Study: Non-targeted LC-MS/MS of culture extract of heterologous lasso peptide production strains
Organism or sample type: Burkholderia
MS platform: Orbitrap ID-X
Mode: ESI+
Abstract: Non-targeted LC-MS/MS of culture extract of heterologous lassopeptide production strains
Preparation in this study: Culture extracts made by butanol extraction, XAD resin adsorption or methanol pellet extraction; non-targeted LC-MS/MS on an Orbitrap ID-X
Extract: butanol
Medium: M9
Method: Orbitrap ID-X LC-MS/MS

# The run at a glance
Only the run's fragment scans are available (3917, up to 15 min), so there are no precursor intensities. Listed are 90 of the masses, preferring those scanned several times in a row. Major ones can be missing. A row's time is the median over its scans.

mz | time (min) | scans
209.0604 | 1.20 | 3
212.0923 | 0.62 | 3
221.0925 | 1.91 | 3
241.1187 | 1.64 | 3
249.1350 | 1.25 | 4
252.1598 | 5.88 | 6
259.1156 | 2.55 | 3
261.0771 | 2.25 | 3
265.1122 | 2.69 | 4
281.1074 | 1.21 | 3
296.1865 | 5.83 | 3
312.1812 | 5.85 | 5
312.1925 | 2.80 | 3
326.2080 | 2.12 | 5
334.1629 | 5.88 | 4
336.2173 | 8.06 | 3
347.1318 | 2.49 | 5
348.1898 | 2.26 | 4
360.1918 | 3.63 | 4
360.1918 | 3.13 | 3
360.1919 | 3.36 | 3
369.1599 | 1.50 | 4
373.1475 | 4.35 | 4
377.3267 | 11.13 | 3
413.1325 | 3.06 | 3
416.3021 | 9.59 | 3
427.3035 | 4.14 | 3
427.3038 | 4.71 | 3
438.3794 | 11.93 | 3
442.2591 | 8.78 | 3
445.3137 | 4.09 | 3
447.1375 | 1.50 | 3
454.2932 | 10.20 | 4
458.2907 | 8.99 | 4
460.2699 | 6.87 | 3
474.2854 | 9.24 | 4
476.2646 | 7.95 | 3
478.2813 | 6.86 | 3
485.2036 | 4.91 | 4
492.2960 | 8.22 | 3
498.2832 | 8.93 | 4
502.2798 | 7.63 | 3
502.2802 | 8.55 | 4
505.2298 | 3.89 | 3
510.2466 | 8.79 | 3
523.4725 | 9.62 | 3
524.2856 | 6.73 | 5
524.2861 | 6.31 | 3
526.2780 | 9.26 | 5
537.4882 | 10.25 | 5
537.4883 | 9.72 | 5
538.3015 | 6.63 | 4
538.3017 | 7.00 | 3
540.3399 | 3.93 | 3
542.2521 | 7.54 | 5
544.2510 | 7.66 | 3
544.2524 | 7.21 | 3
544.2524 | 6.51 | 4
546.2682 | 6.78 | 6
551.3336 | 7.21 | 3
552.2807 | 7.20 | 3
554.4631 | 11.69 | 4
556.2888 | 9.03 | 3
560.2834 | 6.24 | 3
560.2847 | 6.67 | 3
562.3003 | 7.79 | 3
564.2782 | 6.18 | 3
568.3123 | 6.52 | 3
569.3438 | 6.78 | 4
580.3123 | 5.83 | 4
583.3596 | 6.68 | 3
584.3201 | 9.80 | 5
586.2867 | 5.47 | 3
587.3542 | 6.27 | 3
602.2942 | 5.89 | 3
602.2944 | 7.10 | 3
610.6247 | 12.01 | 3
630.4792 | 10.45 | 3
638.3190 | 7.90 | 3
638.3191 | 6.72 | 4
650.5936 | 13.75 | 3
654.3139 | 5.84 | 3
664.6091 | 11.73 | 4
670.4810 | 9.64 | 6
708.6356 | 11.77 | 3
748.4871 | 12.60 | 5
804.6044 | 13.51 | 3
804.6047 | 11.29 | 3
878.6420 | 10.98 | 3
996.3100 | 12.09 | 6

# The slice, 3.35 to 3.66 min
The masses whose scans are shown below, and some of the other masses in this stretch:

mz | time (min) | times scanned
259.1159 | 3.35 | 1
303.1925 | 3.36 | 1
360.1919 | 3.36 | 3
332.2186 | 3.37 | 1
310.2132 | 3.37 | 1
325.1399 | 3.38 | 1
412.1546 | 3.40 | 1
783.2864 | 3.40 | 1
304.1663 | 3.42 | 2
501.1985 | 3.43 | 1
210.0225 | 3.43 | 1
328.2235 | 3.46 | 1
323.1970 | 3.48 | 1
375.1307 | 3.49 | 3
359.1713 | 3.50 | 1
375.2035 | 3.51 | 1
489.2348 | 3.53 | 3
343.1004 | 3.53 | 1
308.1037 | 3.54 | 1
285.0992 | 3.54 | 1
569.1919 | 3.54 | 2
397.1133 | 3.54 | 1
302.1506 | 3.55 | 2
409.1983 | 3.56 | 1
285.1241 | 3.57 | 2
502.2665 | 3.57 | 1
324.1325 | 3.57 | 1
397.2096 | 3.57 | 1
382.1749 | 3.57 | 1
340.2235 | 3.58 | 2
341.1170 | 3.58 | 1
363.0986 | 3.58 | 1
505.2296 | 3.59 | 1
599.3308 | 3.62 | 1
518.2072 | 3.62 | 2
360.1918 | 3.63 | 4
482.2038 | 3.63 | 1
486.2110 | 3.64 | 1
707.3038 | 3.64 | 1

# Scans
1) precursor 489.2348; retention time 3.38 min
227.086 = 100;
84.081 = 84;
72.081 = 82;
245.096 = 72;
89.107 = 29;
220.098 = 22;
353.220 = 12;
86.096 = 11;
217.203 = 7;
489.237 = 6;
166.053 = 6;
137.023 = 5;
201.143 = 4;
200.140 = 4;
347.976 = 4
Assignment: [M+H]+ of C24H32N4O7, probably Cepaciachelin, NCCCCNC(=O)C(CCCCNC(=O)c1cccc(O)c1O)NC(=O)c1cccc(O)c1O.
Peak assignments:
- 72.081: C4H10N+ (piece *CCCCN)
- 84.081: C5H10N+
- 86.096: C5H12N+
- 89.107: C4H13N2+ (piece *NCCCCN)
- 137.023: C7H5O3+ (piece *C(=O)c1cccc(O)c1O)
- 217.203: C10H25N4O+
- 227.086: C18H11+
- 245.096: C18H13O+
- 489.237: C24H33N4O7+ (precursor)
Ranked candidates for C24H32N4O7 [M+H]+:
- Cepaciachelin, NCCCCNC(=O)C(CCCCNC(=O)c1cccc(O)c1O)NC(=O)c1cccc(O)c1O 72%
- none of these 28%

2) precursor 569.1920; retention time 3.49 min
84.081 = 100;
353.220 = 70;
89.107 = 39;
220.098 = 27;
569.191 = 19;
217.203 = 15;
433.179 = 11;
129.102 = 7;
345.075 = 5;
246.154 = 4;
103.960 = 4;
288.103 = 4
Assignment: Fragments with one fitting formula: 129.102 C6H13N2O+, 89.107 C4H13N2+, 84.081 C5H10N+. Often a marker: 84.081 (lysine or pipecolate immonium); isomers are possible.

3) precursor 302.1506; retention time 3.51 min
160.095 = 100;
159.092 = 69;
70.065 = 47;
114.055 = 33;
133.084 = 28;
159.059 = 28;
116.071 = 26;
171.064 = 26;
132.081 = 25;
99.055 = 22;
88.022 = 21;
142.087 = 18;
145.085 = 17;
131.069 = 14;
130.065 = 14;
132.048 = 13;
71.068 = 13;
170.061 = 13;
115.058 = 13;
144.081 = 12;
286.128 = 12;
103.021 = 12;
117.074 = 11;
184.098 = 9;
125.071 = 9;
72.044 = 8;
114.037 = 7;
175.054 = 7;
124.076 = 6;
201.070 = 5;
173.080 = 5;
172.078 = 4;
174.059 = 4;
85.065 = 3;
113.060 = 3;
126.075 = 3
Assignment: Ion formula C16H20N3O3+; adduct and structure open. Class: Carboxylic acids and derivatives.
Peak assignments:
- 70.065: C4H8N+
- 72.044: C3H6NO+
- 99.055: C4H7N2O+
- 114.055: C5H8NO2+
- 116.071: C5H10NO2+
- 124.076: C7H10NO+
- 125.071: C6H9N2O+
- 130.065: C9H8N+
- 132.081: C9H10N+
- 142.087: C7H12NO2+
- 144.081: C10H10N+
- 159.092: C10H11N2+
- 170.061: C11H8NO+
- 171.064: C6H9N3O3+•
- 184.098: C9H14NO3+

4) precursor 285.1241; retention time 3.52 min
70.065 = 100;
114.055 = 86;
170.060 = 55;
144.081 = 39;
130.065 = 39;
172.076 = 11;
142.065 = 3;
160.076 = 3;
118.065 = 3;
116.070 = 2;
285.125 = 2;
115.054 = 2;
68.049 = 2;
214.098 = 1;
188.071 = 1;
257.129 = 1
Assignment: Ion formula C16H17N2O3+; adduct and structure open.
Peak assignments:
- 70.065: C4H8N+
- 114.055: C5H8NO2+
- 130.065: C9H8N+
- 144.081: C10H10N+
- 170.060: C11H8NO+
- 172.076: C11H10NO+
- 285.125: C16H17N2O3+ (precursor)

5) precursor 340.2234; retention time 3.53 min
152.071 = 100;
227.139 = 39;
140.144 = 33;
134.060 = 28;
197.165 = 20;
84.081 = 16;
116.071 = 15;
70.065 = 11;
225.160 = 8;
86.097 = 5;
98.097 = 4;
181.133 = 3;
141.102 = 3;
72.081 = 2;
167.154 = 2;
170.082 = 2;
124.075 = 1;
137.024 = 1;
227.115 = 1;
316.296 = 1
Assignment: C17H30N3O4+; most likely C17H29N3O4 as [M+H]+. No structure assigned.
Peak assignments:
- 70.065: C4H8N+
- 84.081: C5H10N+
- 86.097: C5H12N+
- 116.071: C5H10NO2+
- 134.060: C8H8NO+
- 140.144: C9H18N+
- 152.071: C8H10NO2+
- 197.165: C11H21N2O+
- 225.160: C12H21N2O2+
- 227.139: C11H19N2O3+

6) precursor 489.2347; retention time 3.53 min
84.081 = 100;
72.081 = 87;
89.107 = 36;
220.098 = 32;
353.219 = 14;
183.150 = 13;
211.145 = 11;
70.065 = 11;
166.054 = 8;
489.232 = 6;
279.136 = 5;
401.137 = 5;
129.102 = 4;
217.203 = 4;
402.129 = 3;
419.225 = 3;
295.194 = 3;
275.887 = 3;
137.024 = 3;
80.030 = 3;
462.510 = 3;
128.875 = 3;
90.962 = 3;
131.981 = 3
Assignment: [M+H]+ of C24H32N4O7, probably Cepaciachelin, NCCCCNC(=O)C(CCCCNC(=O)c1cccc(O)c1O)NC(=O)c1cccc(O)c1O. Class: Benzene and substituted derivatives.
Peak assignments:
- 70.065: C4H8N+
- 72.081: C4H10N+ (piece *CCCCN)
- 84.081: C5H10N+
- 89.107: C4H13N2+ (piece *NCCCCN)
- 183.150: C10H19N2O+
- 211.145: C11H19N2O2+
- 220.098: C12H14NO3+
- 353.219: C17H29N4O4+
- 489.232: C24H33N4O7+ (precursor)
Ranked candidates for C24H32N4O7 [M+H]+:
- Cepaciachelin, NCCCCNC(=O)C(CCCCNC(=O)c1cccc(O)c1O)NC(=O)c1cccc(O)c1O 72%
- none of these 28%

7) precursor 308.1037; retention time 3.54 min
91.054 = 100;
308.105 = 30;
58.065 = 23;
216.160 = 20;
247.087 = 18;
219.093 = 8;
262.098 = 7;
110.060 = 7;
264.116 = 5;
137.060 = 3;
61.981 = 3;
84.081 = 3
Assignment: Ion formula probably C17H14N3O3+.
Peak assignments:
- 91.054: C7H7+
- 110.060: C6H8NO+
- 219.093: C15H11N2+
- 247.087: C16H11N2O+
- 262.098: C16H12N3O+
- 308.105: C17H14N3O3+ (precursor)

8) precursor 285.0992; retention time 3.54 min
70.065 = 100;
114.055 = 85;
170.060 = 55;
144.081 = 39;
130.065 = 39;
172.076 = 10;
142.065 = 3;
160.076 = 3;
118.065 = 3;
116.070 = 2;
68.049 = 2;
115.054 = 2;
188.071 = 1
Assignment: Formula candidates: C14H13N4O3+, score 0.72. If right, neutral C14H12N4O3, [M+H]+. If C14H13N4O3+: fragment formulas: 172.076 C11H10NO+, 170.060 C11H8NO+, 144.081 C10H10N+, 130.065 C9H8N+, 114.055 C5H8NO2+, 70.065 C4H8N+.

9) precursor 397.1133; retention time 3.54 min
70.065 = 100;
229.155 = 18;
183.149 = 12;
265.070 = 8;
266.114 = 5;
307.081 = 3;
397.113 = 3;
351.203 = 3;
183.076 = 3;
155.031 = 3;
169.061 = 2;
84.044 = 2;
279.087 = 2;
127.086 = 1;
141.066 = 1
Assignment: C17H18N4NaO6+; most likely C17H18N4O6 as [M+Na]+. No structure assigned. This ion alone may not settle the call.
Peak assignments:
- 70.065: C4H8N+
- 397.113: C17H18N4NaO6+ (precursor)

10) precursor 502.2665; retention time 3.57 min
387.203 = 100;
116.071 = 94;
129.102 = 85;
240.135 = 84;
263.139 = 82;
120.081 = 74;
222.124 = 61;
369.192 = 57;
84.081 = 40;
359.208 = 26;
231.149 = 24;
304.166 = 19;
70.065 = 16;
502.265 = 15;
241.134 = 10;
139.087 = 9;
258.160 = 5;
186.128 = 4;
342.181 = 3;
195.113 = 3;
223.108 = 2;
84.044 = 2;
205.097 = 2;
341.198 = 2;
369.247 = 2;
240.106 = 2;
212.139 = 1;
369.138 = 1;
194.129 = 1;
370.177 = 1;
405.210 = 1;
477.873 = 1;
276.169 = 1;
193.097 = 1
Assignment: C25H36N5O6+; most likely C25H35N5O6 as [M+H]+. No structure assigned.
Peak assignments:
- 70.065: C4H8N+
- 84.081: C5H10N+
- 116.071: C5H10NO2+
- 120.081: C8H10N+
- 129.102: C6H13N2O+
- 139.087: C7H11N2O+
- 186.128: C13H16N+
- 222.124: C11H16N3O2+
- 231.149: C14H19N2O+
- 240.135: C11H18N3O3+
- 241.134: C15H17N2O+
- 258.160: C15H20N3O+
- 263.139: C14H19N2O3+
- 304.166: C16H22N3O3+
- 359.208: C19H27N4O3+
- 369.192: C20H25N4O3+
- 387.203: C20H27N4O4+
- 502.265: C25H36N5O6+ (precursor)
Ranked candidates for C25H35N5O6 [M+H]+:
- NCCCCC(NC(=O)C1CCC(=O)N1)C(=O)NC(Cc1ccccc1)C(=O)N1CCCC1C(=O)O (in silico) 20%
- none of these 80%

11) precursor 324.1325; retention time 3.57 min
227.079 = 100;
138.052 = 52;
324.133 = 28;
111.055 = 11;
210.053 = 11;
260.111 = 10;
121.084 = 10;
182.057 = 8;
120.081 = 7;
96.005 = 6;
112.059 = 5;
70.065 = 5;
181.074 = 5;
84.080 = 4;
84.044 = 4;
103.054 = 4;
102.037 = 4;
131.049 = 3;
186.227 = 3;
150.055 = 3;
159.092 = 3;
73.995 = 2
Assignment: [M+Na]+ of C16H19N3O3; a weak lead is prolyltryptophan, O=C(O)C(Cc1c[nH]c2ccccc12)NC(=O)C1CCCN1 or something close to it.
Peak assignments:
- 70.065: C4H8N+
- 84.044: C4H6NO+
- 84.080: C5H10N+
- 96.005: C2H3NNaO2+
- 103.054: C8H7+
- 111.055: C5H7N2O+
- 120.081: C8H10N+
- 138.052: C5H9NNaO2+
- 181.074: C10H10N2Na+
- 182.057: C10H9NNaO+
- 210.053: C11H9NNaO2+
- 227.079: C11H12N2NaO2+
- 324.133: C16H19N3NaO3+ (precursor)

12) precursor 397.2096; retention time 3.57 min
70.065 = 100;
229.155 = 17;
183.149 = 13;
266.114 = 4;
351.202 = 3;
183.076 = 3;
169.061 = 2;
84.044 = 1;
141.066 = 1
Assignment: C18H29N4O6+; most likely C18H28N4O6 as [M+H]+. No structure assigned.
Peak assignments:
- 70.065: C4H8N+
- 183.149: C10H19N2O+
- 229.155: C11H21N2O3+
Ranked candidates for C18H28N4O6 [M+H]+:
- CCC(C)C(NC(=O)C1CCCN1C(=O)CNC(=O)C1CCC(=O)N1)C(=O)O (in silico) 11%
- CC(C)CC(NC(=O)C1CCCN1C(=O)CNC(=O)C1CCC(=O)N1)C(=O)O (in silico) 3%
- none of these 86%

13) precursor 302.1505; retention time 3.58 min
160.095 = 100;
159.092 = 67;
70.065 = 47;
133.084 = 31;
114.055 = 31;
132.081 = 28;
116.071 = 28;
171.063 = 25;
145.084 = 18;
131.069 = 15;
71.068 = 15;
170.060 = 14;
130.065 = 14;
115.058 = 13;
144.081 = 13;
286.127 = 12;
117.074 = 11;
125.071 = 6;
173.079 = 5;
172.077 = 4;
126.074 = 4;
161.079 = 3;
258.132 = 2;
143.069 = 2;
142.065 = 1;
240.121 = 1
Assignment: Appears at about the same time as scan 11, and together they fit one molecule, C16H19N3O3, as [M+Na]+ there and [M+H]+ here. That would make the ion C16H20N3O3+.
Peak assignments:
- 70.065: C4H8N+
- 114.055: C5H8NO2+
- 116.071: C5H10NO2+
- 125.071: C6H9N2O+
- 130.065: C9H8N+
- 132.081: C9H10N+
- 144.081: C10H10N+
- 159.092: C10H11N2+
- 170.060: C11H8NO+
- 171.063: C6H9N3O3+•

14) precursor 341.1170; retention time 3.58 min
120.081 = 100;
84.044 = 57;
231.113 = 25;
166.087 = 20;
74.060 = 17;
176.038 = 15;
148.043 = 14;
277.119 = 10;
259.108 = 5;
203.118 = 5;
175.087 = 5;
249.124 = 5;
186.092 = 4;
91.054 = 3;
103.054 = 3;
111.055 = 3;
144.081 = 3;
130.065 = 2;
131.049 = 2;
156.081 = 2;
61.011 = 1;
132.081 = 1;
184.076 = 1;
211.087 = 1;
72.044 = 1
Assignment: C15H21N2O5S+; most likely C15H20N2O5S as [M+H]+. No structure assigned. Class: Carboxylic acids and derivatives.
Peak assignments:
- 74.060: C3H8NO+
- 84.044: C4H6NO+
- 120.081: C8H10N+
- 148.043: C5H10NO2S+
- 166.087: C9H12NO2+
- 175.087: C10H11N2O+
- 176.038: C6H10NO3S+
- 203.118: C12H15N2O+
- 231.113: C13H15N2O2+
- 249.124: C13H17N2O3+
- 259.108: C14H15N2O3+
- 277.119: C14H17N2O4+
Ranked candidates for C15H20N2O5S [M+H]+:
- CS(=O)CCC(NC=O)C(=O)NC(Cc1ccccc1)C(=O)O (in silico) 21%
- none of these 79%

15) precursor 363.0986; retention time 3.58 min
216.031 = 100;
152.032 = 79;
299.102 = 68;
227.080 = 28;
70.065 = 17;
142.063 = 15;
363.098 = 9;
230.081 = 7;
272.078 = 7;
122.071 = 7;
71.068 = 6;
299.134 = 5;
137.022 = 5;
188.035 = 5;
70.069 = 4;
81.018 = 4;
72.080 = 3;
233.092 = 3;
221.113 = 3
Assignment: Elutes with scan 14, and the two masses fit one molecule, C15H20N2O5S, as [M+H]+ there and [M+Na]+ here. The ion is then C15H20N2NaO5S+.
Peak assignments:
- 70.065: C4H8N+
- 142.063: C8H9NNa+
- 152.032: C5H7NNaO3+
- 188.035: C5H11NNaO3S+
- 216.031: C6H11NNaO4S+
- 227.080: C11H12N2NaO2+
- 363.098: C15H20N2NaO5S+ (precursor)

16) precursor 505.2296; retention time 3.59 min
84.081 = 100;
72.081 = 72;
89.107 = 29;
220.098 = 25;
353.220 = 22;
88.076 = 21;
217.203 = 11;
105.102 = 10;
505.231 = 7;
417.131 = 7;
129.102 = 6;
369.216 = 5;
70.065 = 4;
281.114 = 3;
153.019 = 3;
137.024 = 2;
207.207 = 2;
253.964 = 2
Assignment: C24H33N4O8+; most likely C24H32N4O8 as [M+H]+. No structure assigned. This scan alone may not settle the call.
Peak assignments:
- 70.065: C4H8N+
- 72.081: C4H10N+
- 84.081: C5H10N+
- 88.076: C4H10NO+
- 89.107: C4H13N2+
- 105.102: C4H13N2O+
- 129.102: C6H13N2O+
- 217.203: C10H25N4O+
- 220.098: C12H14NO3+
- 369.216: C22H29N2O3+
- 505.231: C24H33N4O8+ (precursor)

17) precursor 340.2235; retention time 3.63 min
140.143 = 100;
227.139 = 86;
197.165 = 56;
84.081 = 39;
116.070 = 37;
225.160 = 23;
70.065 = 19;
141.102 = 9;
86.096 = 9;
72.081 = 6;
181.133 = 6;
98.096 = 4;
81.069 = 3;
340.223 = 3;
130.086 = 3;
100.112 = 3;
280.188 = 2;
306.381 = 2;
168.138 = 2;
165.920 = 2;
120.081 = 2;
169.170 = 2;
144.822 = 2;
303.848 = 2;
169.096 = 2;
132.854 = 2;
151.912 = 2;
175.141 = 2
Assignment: C17H30N3O4+; most likely C17H29N3O4 as [M+H]+. No structure assigned.
Peak assignments:
- 70.065: C4H8N+
- 72.081: C4H10N+
- 84.081: C5H10N+
- 86.096: C5H12N+
- 116.070: C5H10NO2+
- 140.143: C9H18N+
- 141.102: C7H13N2O+
- 181.133: C10H17N2O+
- 197.165: C11H21N2O+
- 225.160: C12H21N2O2+
- 227.139: C11H19N2O3+
- 340.223: C17H30N3O4+ (precursor)

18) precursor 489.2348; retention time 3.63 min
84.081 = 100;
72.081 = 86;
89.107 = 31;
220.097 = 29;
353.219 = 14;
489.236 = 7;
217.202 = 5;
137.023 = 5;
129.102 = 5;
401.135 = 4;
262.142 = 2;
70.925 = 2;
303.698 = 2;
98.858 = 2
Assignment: [M+H]+ of C24H32N4O7, probably Cepaciachelin, NCCCCNC(=O)C(CCCCNC(=O)c1cccc(O)c1O)NC(=O)c1cccc(O)c1O. Class: Benzene and substituted derivatives.
Peak assignments:
- 72.081: C4H10N+ (piece *CCCCN)
- 84.081: C5H10N+
- 89.107: C4H13N2+ (piece *NCCCCN)
- 129.102: C6H13N2O+
- 137.023: C7H5O3+ (piece *C(=O)c1cccc(O)c1O)
- 217.202: C10H25N4O+
- 220.097: C12H14NO3+
- 489.236: C24H33N4O7+ (precursor)
Ranked candidates for C24H32N4O7 [M+H]+:
- Cepaciachelin, NCCCCNC(=O)C(CCCCNC(=O)c1cccc(O)c1O)NC(=O)c1cccc(O)c1O 73%
- none of these 27%

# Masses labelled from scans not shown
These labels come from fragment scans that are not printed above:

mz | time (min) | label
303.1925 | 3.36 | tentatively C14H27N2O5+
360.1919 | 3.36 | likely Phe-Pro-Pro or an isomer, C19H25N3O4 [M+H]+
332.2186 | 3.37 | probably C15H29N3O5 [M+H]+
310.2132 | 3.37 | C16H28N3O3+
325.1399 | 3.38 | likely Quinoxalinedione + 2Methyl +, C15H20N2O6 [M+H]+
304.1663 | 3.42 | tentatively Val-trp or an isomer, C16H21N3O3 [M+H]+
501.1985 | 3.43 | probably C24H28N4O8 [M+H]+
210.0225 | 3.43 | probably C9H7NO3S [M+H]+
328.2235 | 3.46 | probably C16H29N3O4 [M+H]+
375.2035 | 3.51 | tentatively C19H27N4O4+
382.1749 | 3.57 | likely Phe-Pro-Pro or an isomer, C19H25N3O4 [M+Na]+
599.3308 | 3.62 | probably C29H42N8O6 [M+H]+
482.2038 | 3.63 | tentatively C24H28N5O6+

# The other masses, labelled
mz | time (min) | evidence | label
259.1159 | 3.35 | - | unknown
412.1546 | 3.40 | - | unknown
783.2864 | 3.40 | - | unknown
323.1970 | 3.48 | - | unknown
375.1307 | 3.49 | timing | probably [M+H]+ of the molecule that gives 397.1133 (C17H18N4O6)
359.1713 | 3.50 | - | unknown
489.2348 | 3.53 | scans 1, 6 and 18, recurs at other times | likely Cepaciachelin, C24H32N4O7 [M+H]+ (perhaps background, or a peak's tail)
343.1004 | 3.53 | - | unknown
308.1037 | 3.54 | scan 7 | tentatively C17H14N3O3+
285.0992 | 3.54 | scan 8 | unknown
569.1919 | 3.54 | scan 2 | unknown
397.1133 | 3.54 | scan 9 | probably C17H18N4O6 [M+Na]+
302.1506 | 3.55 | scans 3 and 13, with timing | probably [M+H]+ of the molecule that gives 324.1325 (tentatively prolyltryptophan or an isomer)
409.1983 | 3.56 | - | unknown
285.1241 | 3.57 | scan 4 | C16H17N2O3+
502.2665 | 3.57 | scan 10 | probably C25H35N5O6 [M+H]+
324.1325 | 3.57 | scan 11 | tentatively prolyltryptophan or an isomer, C16H19N3O3 [M+Na]+
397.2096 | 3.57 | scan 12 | probably C18H28N4O6 [M+H]+
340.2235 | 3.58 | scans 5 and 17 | probably C17H29N3O4 [M+H]+
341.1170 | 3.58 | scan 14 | probably C15H20N2O5S [M+H]+
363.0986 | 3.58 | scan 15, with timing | probably [M+Na]+ of the molecule that gives 341.1170 (C15H20N2O5S)
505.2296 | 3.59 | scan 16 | probably C24H32N4O8 [M+H]+
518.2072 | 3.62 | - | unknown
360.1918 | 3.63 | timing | probably [M+H]+ of the molecule that gives 382.1749 (likely Phe-Pro-Pro or an isomer)
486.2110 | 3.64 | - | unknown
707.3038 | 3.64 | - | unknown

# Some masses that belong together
- At 3.54 min, 2 masses probably come from one molecule, C17H18N4O6: 397.1133 [M+Na]+ and 375.1307 [M+H]+.
- At 3.57 min, 2 masses probably come from one molecule, tentatively prolyltryptophan or an isomer (C16H19N3O3): 324.1325 [M+Na]+ and 302.1506 [M+H]+.
- At 3.57 min, 2 masses probably come from one molecule, likely Phe-Pro-Pro or an isomer (C19H25N3O4): 382.1749 [M+Na]+ and 360.1918 [M+H]+.
- At 3.58 min, 2 masses probably come from one molecule, C15H20N2O5S: 341.1170 [M+H]+ and 363.0986 [M+Na]+.